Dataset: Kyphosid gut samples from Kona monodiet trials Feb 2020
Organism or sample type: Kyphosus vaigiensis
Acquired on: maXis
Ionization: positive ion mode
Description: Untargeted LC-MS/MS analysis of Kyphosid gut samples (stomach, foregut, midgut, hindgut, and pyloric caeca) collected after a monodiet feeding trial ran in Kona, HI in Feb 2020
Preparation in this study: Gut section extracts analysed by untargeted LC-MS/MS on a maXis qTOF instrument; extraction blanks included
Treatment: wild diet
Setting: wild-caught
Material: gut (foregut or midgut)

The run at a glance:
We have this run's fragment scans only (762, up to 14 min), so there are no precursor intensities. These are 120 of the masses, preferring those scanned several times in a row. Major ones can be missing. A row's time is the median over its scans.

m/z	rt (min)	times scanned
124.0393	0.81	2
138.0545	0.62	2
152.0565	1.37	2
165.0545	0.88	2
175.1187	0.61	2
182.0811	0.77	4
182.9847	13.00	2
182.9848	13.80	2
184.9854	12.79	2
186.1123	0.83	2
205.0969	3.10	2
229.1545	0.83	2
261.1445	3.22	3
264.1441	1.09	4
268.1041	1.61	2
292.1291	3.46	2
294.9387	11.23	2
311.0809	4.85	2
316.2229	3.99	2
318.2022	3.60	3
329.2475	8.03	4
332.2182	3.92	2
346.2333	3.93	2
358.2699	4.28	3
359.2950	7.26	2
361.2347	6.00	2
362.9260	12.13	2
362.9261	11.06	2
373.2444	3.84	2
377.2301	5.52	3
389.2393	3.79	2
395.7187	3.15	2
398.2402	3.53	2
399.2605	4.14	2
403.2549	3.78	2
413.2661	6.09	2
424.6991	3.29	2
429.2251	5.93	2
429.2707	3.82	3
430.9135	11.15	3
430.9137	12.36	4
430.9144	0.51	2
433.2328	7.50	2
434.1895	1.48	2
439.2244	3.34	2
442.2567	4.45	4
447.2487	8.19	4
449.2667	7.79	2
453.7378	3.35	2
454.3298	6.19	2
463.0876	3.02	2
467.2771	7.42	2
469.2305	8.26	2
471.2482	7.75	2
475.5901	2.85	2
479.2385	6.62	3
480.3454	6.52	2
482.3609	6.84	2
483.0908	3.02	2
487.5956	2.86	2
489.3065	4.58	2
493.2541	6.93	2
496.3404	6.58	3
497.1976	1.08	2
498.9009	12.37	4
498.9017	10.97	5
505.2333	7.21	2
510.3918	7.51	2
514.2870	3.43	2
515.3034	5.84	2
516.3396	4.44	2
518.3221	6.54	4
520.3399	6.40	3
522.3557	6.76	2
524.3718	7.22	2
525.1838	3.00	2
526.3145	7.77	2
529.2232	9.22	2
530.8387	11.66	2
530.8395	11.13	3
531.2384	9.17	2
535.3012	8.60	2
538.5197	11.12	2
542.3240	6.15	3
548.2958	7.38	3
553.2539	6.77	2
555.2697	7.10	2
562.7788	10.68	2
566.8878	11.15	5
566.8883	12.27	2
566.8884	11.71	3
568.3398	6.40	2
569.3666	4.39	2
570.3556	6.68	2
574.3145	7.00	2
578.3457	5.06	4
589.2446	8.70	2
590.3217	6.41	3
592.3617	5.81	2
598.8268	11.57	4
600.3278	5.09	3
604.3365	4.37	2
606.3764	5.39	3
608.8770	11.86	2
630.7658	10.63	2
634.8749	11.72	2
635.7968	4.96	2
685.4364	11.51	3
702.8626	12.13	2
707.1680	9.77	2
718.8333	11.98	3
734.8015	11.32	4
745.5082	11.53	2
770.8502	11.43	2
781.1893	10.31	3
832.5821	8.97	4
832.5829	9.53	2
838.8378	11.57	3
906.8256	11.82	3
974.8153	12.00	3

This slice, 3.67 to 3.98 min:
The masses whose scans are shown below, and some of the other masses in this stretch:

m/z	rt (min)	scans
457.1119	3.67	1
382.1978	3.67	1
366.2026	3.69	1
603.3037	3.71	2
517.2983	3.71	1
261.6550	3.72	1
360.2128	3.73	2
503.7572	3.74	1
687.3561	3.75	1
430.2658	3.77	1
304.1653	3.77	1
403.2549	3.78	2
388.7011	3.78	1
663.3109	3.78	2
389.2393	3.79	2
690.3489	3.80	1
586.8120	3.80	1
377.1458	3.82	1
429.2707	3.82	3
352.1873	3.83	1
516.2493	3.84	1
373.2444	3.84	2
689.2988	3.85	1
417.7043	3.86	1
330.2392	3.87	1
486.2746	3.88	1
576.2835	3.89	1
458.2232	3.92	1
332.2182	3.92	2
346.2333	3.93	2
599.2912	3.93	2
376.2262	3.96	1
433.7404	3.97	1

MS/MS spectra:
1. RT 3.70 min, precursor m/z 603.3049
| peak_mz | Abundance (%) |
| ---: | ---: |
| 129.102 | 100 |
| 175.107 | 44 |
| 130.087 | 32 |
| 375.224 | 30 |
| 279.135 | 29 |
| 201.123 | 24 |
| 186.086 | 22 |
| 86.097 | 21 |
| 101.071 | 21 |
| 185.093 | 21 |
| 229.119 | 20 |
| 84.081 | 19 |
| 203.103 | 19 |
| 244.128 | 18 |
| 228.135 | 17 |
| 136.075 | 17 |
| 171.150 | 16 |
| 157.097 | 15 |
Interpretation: Fragments with one fitting formula: 171.150 C9H19N2O+, 157.097 C7H13N2O2+, 130.087 C6H12NO2+, 129.102 C6H13N2O+, 101.071 C4H9N2O+, 86.097 C5H12N+, 84.081 C5H10N+. Commonly read as 86.097 (leucine or isoleucine immonium), 84.081 (lysine or pipecolate immonium), though other structures fit. No formula scored well. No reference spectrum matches.

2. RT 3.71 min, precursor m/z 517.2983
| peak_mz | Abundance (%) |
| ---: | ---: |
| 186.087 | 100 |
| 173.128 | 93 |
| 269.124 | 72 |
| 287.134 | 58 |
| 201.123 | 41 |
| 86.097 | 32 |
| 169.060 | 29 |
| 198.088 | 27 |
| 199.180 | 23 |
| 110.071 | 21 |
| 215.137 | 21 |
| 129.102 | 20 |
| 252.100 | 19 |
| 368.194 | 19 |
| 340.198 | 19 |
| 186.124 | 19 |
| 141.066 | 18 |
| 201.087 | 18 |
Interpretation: Likely formula C22H40N6O8 ([M+H]+, ion C22H41N6O8+).
Peak assignments: 368.194: C16H26N5O5+; 287.134: C11H19N4O5+; 201.123: C9H17N2O3+; 201.087: C8H13N2O4+; 198.088: C8H12N3O3+; 186.124: C8H16N3O2+; 186.087: C7H12N3O3+; 173.128: C8H17N2O2+; 169.060: C7H9N2O3+; 141.066: C6H9N2O2+; 129.102: C6H13N2O+; 110.071: C5H8N3+; 86.097: C5H12N+

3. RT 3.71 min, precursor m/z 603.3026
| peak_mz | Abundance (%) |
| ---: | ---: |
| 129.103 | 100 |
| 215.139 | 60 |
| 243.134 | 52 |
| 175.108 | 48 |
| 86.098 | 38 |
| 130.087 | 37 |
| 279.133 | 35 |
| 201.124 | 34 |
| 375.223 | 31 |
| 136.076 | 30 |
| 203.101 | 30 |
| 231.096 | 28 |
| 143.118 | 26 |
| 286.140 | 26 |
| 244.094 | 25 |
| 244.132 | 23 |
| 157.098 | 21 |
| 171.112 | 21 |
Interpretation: Fragments with one fitting formula: 143.118 C7H15N2O+, 136.076 C8H10NO+, 129.103 C6H13N2O+. Commonly read as 136.076 (tyrosine immonium), though other structures fit. No formula scored well. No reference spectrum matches.

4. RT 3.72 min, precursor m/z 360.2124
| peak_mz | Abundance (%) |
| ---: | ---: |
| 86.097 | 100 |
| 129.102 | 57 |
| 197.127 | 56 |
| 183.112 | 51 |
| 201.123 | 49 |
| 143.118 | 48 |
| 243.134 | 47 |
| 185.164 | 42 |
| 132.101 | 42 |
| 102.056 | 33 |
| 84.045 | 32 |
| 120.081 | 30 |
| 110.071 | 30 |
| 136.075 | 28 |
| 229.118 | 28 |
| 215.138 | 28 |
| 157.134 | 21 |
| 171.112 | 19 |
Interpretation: Likely formula C16H29N3O6 ([M+H]+, ion C16H30N3O6+). This scan alone may not settle the call.
Candidates for C16H29N3O6 [M+H]+, with the chance of each: Glu-Val-Leu, CC(C)CC(NC(=O)C(NC(=O)C(N)CCC(=O)O)C(C)C)C(=O)O 9%; Glu-Leu-Val, CC(C)CC(NC(=O)C(N)CCC(=O)O)C(=O)NC(C(=O)O)C(C)C 7%; Glu-Val-Ile, CCC(C)C(NC(=O)C(NC(=O)C(N)CCC(=O)O)C(C)C)C(=O)O 3%; Glu-Ile-Val, CCC(C)C(NC(=O)C(N)CCC(=O)O)C(=O)NC(C(=O)O)C(C)C 3%; not listed 78%
Peak assignments: 243.134: C11H19N2O4+; 229.118: C10H17N2O4+; 201.123: C9H17N2O3+; 185.164: C10H21N2O+; 183.112: C9H15N2O2+; 171.112: C8H15N2O2+; 157.134: C8H17N2O+; 143.118: C7H15N2O+; 136.075: C8H10NO+; 132.101: C6H14NO2+; 129.102: C6H13N2O+; 120.081: C8H10N+; 110.071: C5H8N3+; 102.056: C4H8NO2+; 86.097: C5H12N+; 84.045: C4H6NO+

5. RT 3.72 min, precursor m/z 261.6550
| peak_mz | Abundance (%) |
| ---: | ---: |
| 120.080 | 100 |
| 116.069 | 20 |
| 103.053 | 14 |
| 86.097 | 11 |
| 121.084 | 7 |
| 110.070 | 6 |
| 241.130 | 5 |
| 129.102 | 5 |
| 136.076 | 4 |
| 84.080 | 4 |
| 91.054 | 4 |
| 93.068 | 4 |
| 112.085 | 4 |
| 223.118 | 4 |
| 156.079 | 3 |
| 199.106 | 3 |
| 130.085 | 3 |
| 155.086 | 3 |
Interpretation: No formula scored well. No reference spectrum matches.

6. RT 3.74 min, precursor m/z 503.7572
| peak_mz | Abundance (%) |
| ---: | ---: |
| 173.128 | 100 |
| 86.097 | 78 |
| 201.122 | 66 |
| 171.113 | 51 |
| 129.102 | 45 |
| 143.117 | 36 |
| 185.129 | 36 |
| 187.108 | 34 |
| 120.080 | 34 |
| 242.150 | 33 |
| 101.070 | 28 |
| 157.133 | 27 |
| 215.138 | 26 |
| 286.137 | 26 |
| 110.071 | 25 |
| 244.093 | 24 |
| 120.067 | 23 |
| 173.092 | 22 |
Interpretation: Fragments with one fitting formula: 173.092 C7H13N2O3+, 171.113 C8H15N2O2+, 157.133 C8H17N2O+, 110.071 C5H8N3+, 101.070 C4H9N2O+. Commonly read as 110.071 (histidine immonium), though other structures fit. No formula scored well. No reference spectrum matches.

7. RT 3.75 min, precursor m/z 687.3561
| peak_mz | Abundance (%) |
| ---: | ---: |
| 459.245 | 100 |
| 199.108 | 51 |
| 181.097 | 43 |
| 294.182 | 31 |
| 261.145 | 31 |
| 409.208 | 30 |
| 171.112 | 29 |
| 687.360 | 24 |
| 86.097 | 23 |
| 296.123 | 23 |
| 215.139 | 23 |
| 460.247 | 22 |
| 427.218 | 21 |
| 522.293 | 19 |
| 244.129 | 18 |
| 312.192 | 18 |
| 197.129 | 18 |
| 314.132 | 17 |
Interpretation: Ion formula probably C30H51N6O12+.
Peak assignments: 687.360: precursor; 312.192: C15H26N3O4+; 294.182: C15H24N3O3+; 244.129: C10H18N3O4+; 215.139: C10H19N2O3+; 199.108: C9H15N2O3+; 197.129: C10H17N2O2+; 181.097: C9H13N2O2+; 171.112: C8H15N2O2+; 86.097: C5H12N+

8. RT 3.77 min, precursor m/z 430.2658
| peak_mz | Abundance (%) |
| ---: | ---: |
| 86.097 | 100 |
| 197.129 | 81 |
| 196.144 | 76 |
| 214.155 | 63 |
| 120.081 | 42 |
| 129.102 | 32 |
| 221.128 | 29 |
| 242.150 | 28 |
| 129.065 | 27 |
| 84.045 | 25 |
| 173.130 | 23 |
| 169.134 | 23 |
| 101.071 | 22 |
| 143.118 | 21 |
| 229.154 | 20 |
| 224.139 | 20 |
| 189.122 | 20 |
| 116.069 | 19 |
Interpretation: Likely formula C19H35N5O6 ([M+H]+, ion C19H36N5O6+).
Candidates for C19H35N5O6 [M+H]+, with the chance of each: CC(C)CC(NC(=O)C(N)CCC(N)=O)C(=O)NC(CC(C)C)C(=O)NCC(=O)O 15%; not listed 85%
Peak assignments: 242.150: C11H20N3O3+; 229.154: C11H21N2O3+; 224.139: C11H18N3O2+; 221.128: C12H17N2O2+; 214.155: C10H20N3O2+; 197.129: C10H17N2O2+; 196.144: C10H18N3O+; 169.134: C9H17N2O+; 143.118: C7H15N2O+; 129.102: C6H13N2O+; 120.081: C8H10N+; 101.071: C4H9N2O+; 86.097: C5H12N+; 84.045: C4H6NO+

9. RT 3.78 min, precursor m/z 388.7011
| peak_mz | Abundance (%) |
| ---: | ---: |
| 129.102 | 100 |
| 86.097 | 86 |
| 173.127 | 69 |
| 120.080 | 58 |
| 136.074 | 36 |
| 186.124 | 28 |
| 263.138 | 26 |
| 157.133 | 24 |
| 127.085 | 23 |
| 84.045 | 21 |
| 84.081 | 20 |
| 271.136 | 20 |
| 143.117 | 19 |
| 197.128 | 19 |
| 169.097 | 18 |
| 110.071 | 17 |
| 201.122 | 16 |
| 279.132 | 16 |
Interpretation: Fragments with one fitting formula: 129.102 C6H13N2O+, 110.071 C5H8N3+, 86.097 C5H12N+, 84.081 C5H10N+, 84.045 C4H6NO+. Commonly read as 110.071 (histidine immonium), 86.097 (leucine or isoleucine immonium), 84.081 (lysine or pipecolate immonium), though other structures fit. No formula scored well. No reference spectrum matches.

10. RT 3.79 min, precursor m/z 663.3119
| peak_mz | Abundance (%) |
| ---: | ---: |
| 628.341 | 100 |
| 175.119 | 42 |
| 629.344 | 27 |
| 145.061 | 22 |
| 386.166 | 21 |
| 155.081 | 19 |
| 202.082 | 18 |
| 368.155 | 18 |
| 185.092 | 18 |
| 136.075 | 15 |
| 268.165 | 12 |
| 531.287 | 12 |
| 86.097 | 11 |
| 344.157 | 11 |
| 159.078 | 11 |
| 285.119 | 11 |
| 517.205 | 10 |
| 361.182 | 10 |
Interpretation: Fragments with one fitting formula: 155.081 C7H11N2O2+, 145.061 C5H9N2O3+. No formula scored well. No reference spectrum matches.

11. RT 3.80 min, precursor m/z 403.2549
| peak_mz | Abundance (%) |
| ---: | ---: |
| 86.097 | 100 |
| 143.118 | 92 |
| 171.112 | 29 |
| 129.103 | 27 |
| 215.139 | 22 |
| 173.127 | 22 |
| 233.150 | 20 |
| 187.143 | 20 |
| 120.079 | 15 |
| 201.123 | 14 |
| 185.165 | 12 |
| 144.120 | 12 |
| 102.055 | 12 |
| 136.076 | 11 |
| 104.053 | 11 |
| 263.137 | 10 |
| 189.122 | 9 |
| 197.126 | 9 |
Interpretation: Likely formula C18H34N4O6 ([M+H]+, ion C18H35N4O6+).
Peak assignments: 233.150: C10H21N2O4+; 215.139: C10H19N2O3+; 201.123: C9H17N2O3+; 187.143: C9H19N2O2+; 185.165: C10H21N2O+; 171.112: C8H15N2O2+; 143.118: C7H15N2O+; 136.076: C8H10NO+; 129.103: C6H13N2O+; 102.055: C4H8NO2+; 86.097: C5H12N+

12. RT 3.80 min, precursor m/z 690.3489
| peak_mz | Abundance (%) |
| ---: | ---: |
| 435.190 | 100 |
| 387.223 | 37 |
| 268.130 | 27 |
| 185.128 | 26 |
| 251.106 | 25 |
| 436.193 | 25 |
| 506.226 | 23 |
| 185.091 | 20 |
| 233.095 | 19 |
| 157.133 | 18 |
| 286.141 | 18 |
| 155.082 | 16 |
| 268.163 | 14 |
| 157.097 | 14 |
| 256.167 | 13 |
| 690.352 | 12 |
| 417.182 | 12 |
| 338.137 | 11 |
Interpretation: Fragments with one fitting formula: 157.133 C8H17N2O+, 155.082 C7H11N2O2+. No formula scored well. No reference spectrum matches.

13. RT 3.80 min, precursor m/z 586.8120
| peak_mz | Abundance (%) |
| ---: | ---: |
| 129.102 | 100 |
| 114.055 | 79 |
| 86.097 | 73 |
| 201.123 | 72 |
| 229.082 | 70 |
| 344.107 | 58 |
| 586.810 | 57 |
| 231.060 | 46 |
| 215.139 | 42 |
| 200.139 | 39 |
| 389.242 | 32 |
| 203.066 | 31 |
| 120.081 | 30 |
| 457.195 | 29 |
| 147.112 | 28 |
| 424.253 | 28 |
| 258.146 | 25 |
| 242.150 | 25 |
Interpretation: Fragments with one fitting formula: 129.102 C6H13N2O+, 120.081 C8H10N+, 114.055 C5H8NO2+, 86.097 C5H12N+. Commonly read as 120.081 (phenylalanine immonium), 86.097 (leucine or isoleucine immonium), though other structures fit. No formula scored well. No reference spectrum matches.

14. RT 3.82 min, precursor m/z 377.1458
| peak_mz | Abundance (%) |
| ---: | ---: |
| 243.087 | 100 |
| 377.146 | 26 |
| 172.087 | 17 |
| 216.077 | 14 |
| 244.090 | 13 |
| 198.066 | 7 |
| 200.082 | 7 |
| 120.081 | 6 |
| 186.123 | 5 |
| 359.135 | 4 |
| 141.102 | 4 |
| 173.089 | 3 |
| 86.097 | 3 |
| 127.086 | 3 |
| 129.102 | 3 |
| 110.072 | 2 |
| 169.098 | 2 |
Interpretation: Riboflavin, Cc1cc2nc3c(=O)[nH]c(=O)nc-3n(CC(O)C(O)C(O)CO)c2cc1C; C17H20N4O6, [M+H]+. No standard was run.
Candidates for C17H20N4O6 [M+H]+, with the chance of each: Riboflavin, Cc1cc2nc3c(=O)[nH]c(=O)nc-3n(CC(O)C(O)C(O)CO)c2cc1C 94%; not listed 6%
Peak assignments: 377.146: precursor; 359.135: C17H19N4O5+; 216.077: C11H10N3O2+; 200.082: C11H10N3O+; 198.066: C11H8N3O+; 186.123: C8H16N3O2+; 172.087: C10H10N3+; 120.081: C8H10N+

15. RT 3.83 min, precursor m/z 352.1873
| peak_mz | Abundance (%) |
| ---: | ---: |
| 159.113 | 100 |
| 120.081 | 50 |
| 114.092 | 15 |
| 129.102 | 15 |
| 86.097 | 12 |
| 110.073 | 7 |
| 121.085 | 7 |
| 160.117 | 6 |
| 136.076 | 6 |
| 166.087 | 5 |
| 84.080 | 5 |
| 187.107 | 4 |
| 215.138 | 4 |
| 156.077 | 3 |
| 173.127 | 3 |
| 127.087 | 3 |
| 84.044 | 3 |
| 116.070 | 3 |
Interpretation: Likely formula C17H25N3O5 ([M+H]+, ion C17H26N3O5+).
Candidates for C17H25N3O5 [M+H]+, with the chance of each: Ser-Val-Phe, CC(C)C(NC(=O)C(N)CO)C(=O)NC(Cc1ccccc1)C(=O)O 19%; Val-Ser-Phe, CC(C)C(N)C(=O)NC(CO)C(=O)NC(Cc1ccccc1)C(=O)O 4%; not listed 77%
Peak assignments: 187.107: C8H15N2O3+; 166.087: C9H12NO2+; 159.113: C7H15N2O2+; 136.076: C8H10NO+; 129.102: C6H13N2O+; 120.081: C8H10N+; 114.092: C6H12NO+; 86.097: C5H12N+; 84.080: C5H10N+

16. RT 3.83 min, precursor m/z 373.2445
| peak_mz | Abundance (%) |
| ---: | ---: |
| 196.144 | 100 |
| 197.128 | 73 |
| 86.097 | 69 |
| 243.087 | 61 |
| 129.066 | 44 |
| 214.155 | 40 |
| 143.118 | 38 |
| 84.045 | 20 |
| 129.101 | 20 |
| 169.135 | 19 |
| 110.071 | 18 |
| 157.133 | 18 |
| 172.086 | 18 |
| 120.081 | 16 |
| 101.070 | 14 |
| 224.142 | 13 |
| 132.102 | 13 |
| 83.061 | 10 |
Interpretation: Likely formula C17H32N4O5 ([M+H]+, ion C17H33N4O5+).
Peak assignments: 214.155: C10H20N3O2+; 197.128: C10H17N2O2+; 196.144: C10H18N3O+; 172.086: C10H10N3+; 157.133: C8H17N2O+; 143.118: C7H15N2O+; 132.102: C6H14NO2+; 129.066: C5H9N2O2+; 120.081: C8H10N+; 110.071: C5H8N3+; 86.097: C5H12N+; 84.045: C4H6NO+; 83.061: C4H7N2+

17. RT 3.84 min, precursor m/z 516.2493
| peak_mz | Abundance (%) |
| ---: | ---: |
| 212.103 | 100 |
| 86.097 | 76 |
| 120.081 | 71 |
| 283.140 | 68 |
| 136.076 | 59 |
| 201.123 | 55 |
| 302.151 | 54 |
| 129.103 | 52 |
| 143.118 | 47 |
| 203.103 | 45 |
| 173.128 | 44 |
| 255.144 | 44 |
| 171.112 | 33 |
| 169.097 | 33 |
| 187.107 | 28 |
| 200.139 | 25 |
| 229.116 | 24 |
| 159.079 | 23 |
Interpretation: Fragments with one fitting formula: 169.097 C8H13N2O2+, 143.118 C7H15N2O+, 136.076 C8H10NO+, 129.103 C6H13N2O+, 120.081 C8H10N+, 86.097 C5H12N+. Commonly read as 136.076 (tyrosine immonium), 120.081 (phenylalanine immonium), 86.097 (leucine or isoleucine immonium), though other structures fit. No formula scored well. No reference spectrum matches.

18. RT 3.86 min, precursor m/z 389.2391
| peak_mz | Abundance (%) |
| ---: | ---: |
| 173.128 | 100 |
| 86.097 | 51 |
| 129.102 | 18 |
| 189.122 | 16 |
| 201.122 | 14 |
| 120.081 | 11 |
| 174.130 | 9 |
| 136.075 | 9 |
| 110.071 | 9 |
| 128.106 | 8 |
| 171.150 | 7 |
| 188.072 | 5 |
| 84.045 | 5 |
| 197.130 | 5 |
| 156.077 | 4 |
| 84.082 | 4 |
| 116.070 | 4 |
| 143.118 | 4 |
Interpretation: Likely formula C17H32N4O6 ([M+H]+, ion C17H33N4O6+). This scan alone may not settle the call.
Peak assignments: 173.128: C8H17N2O2+; 171.150: C9H19N2O+; 156.077: C6H10N3O2+; 136.075: C8H10NO+; 129.102: C6H13N2O+; 128.106: C7H14NO+; 120.081: C8H10N+; 116.070: C5H10NO2+; 110.071: C5H8N3+; 86.097: C5H12N+; 84.082: C5H10N+; 84.045: C4H6NO+

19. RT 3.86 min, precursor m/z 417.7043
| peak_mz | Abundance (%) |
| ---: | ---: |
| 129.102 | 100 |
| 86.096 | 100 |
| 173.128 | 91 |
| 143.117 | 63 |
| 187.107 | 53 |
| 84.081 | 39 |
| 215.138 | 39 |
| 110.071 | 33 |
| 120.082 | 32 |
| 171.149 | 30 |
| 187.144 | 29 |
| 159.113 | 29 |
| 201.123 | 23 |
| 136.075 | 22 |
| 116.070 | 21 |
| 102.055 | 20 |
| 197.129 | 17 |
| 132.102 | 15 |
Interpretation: Fragments with one fitting formula: 159.113 C7H15N2O2+, 132.102 C6H14NO2+, 129.102 C6H13N2O+, 110.071 C5H8N3+, 102.055 C4H8NO2+, 86.096 C5H12N+, 84.081 C5H10N+. Commonly read as 110.071 (histidine immonium), 86.096 (leucine or isoleucine immonium), 84.081 (lysine or pipecolate immonium), though other structures fit. No formula scored well. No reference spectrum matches.

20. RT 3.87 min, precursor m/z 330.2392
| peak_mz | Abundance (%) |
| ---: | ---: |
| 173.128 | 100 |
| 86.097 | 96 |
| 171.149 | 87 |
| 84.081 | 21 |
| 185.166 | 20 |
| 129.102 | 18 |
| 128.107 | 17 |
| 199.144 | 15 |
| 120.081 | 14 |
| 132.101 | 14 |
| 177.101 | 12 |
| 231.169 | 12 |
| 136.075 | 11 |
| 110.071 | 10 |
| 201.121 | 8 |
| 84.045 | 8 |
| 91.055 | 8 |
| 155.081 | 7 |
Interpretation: Likely formula C16H31N3O4 ([M+H]+, ion C16H32N3O4+).
Peak assignments: 199.144: C10H19N2O2+; 173.128: C8H17N2O2+; 171.149: C9H19N2O+; 155.081: C7H11N2O2+; 136.075: C8H10NO+; 129.102: C6H13N2O+; 128.107: C7H14NO+; 120.081: C8H10N+; 110.071: C5H8N3+; 86.097: C5H12N+; 84.081: C5H10N+; 84.045: C4H6NO+

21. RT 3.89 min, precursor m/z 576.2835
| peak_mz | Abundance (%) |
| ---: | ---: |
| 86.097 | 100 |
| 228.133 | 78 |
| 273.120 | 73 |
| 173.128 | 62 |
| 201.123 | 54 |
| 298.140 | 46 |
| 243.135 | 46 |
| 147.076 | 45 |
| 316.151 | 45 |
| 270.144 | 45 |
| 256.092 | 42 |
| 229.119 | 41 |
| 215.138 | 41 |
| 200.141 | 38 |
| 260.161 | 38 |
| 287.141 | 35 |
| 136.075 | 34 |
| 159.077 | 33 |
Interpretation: Fragments with one fitting formula: 173.128 C8H17N2O2+. No formula scored well. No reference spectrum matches.

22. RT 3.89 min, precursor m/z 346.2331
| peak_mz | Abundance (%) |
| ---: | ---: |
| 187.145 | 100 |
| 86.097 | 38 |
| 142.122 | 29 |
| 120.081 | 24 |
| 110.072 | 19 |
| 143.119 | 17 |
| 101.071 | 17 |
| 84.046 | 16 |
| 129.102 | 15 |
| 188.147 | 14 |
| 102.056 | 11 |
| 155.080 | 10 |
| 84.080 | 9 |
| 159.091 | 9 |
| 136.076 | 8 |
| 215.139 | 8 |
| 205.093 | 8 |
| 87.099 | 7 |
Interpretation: Likely formula C16H31N3O5 ([M+H]+, ion C16H32N3O5+). Likely class: Polypeptides.
Candidates for C16H31N3O5 [M+H]+, with the chance of each: Thr-Ile-Leu, CCC(C)C(NC(=O)C(N)C(C)O)C(=O)NC(CC(C)C)C(=O)O 10%; Thr-Ile-Ile, CCC(C)C(NC(=O)C(NC(=O)C(N)C(C)O)C(C)CC)C(=O)O 8%; Thr-Leu-Ile, CCC(C)C(NC(=O)C(CC(C)C)NC(=O)C(N)C(C)O)C(=O)O 5%; Thr-Leu-Leu, CC(C)CC(NC(=O)C(CC(C)C)NC(=O)C(N)C(C)O)C(=O)O 4%; not listed 73%
Peak assignments: 215.139: C10H19N2O3+; 187.145: C9H19N2O2+; 159.091: C10H11N2+; 142.122: C8H16NO+; 136.076: C8H10NO+; 129.102: C6H13N2O+; 120.081: C8H10N+; 110.072: C5H8N3+; 102.056: C4H8NO2+; 101.071: C4H9N2O+; 86.097: C5H12N+; 84.080: C5H10N+

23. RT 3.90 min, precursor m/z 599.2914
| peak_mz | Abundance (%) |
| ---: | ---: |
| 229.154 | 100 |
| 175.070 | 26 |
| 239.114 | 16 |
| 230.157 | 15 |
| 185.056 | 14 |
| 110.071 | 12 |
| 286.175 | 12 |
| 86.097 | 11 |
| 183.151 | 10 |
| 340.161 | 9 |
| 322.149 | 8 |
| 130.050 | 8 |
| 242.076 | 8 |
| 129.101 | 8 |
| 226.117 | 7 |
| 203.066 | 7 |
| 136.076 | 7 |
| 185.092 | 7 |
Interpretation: Fragments with one fitting formula: 136.076 C8H10NO+, 130.050 C5H8NO3+, 110.071 C5H8N3+, 86.097 C5H12N+. No formula scored well. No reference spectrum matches.

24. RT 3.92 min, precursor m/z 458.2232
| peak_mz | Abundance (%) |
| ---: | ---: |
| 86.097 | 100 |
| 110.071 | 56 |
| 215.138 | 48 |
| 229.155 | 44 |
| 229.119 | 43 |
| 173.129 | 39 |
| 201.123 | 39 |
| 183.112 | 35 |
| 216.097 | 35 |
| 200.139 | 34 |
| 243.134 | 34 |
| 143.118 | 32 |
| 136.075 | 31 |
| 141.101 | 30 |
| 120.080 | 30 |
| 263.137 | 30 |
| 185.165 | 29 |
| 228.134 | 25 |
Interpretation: Fragments with one fitting formula: 173.129 C8H17N2O2+, 143.118 C7H15N2O+, 136.075 C8H10NO+, 110.071 C5H8N3+, 86.097 C5H12N+. Commonly read as 136.075 (tyrosine immonium), 110.071 (histidine immonium), though other structures fit. No formula scored well. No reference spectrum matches.

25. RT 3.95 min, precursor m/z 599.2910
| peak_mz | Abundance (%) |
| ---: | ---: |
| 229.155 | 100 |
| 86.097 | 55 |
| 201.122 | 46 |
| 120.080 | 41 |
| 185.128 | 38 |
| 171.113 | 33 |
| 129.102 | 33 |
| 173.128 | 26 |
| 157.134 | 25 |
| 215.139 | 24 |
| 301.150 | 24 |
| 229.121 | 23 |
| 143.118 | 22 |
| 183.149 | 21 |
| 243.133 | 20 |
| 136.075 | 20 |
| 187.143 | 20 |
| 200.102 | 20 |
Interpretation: Fragments with one fitting formula: 171.113 C8H15N2O2+, 157.134 C8H17N2O+, 143.118 C7H15N2O+, 129.102 C6H13N2O+, 120.080 C8H10N+, 86.097 C5H12N+. Commonly read as 120.080 (phenylalanine immonium), 86.097 (leucine or isoleucine immonium), though other structures fit. No formula scored well. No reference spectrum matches.

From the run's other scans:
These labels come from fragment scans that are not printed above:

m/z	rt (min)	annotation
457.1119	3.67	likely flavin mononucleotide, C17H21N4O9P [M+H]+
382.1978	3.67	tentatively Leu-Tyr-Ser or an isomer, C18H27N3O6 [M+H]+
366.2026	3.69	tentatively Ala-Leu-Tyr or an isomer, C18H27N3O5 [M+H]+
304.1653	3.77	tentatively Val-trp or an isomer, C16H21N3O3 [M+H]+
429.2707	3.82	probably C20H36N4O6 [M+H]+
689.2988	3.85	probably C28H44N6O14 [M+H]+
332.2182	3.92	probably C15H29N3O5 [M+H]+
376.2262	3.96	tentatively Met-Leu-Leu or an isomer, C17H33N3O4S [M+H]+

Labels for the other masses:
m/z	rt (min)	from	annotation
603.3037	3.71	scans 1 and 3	unlabelled
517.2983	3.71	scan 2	probably C22H40N6O8 [M+H]+
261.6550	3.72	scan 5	unlabelled
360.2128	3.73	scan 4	probably C16H29N3O6 [M+H]+
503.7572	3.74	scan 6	unlabelled
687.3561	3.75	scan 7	tentatively C30H51N6O12+
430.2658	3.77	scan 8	probably C19H35N5O6 [M+H]+
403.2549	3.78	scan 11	probably C18H34N4O6 [M+H]+
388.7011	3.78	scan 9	unlabelled
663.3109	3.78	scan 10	unlabelled
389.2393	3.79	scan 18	probably C17H32N4O6 [M+H]+
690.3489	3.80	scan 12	unlabelled
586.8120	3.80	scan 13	unlabelled
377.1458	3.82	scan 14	Riboflavin, C17H20N4O6 [M+H]+
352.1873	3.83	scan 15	probably C17H25N3O5 [M+H]+
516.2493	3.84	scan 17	unlabelled
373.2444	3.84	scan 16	probably C17H32N4O5 [M+H]+
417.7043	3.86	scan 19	unlabelled
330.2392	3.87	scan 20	probably C16H31N3O4 [M+H]+
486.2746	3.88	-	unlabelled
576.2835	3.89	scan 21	unlabelled
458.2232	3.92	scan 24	unlabelled
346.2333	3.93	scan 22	probably C16H31N3O5 [M+H]+
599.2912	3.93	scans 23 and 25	unlabelled
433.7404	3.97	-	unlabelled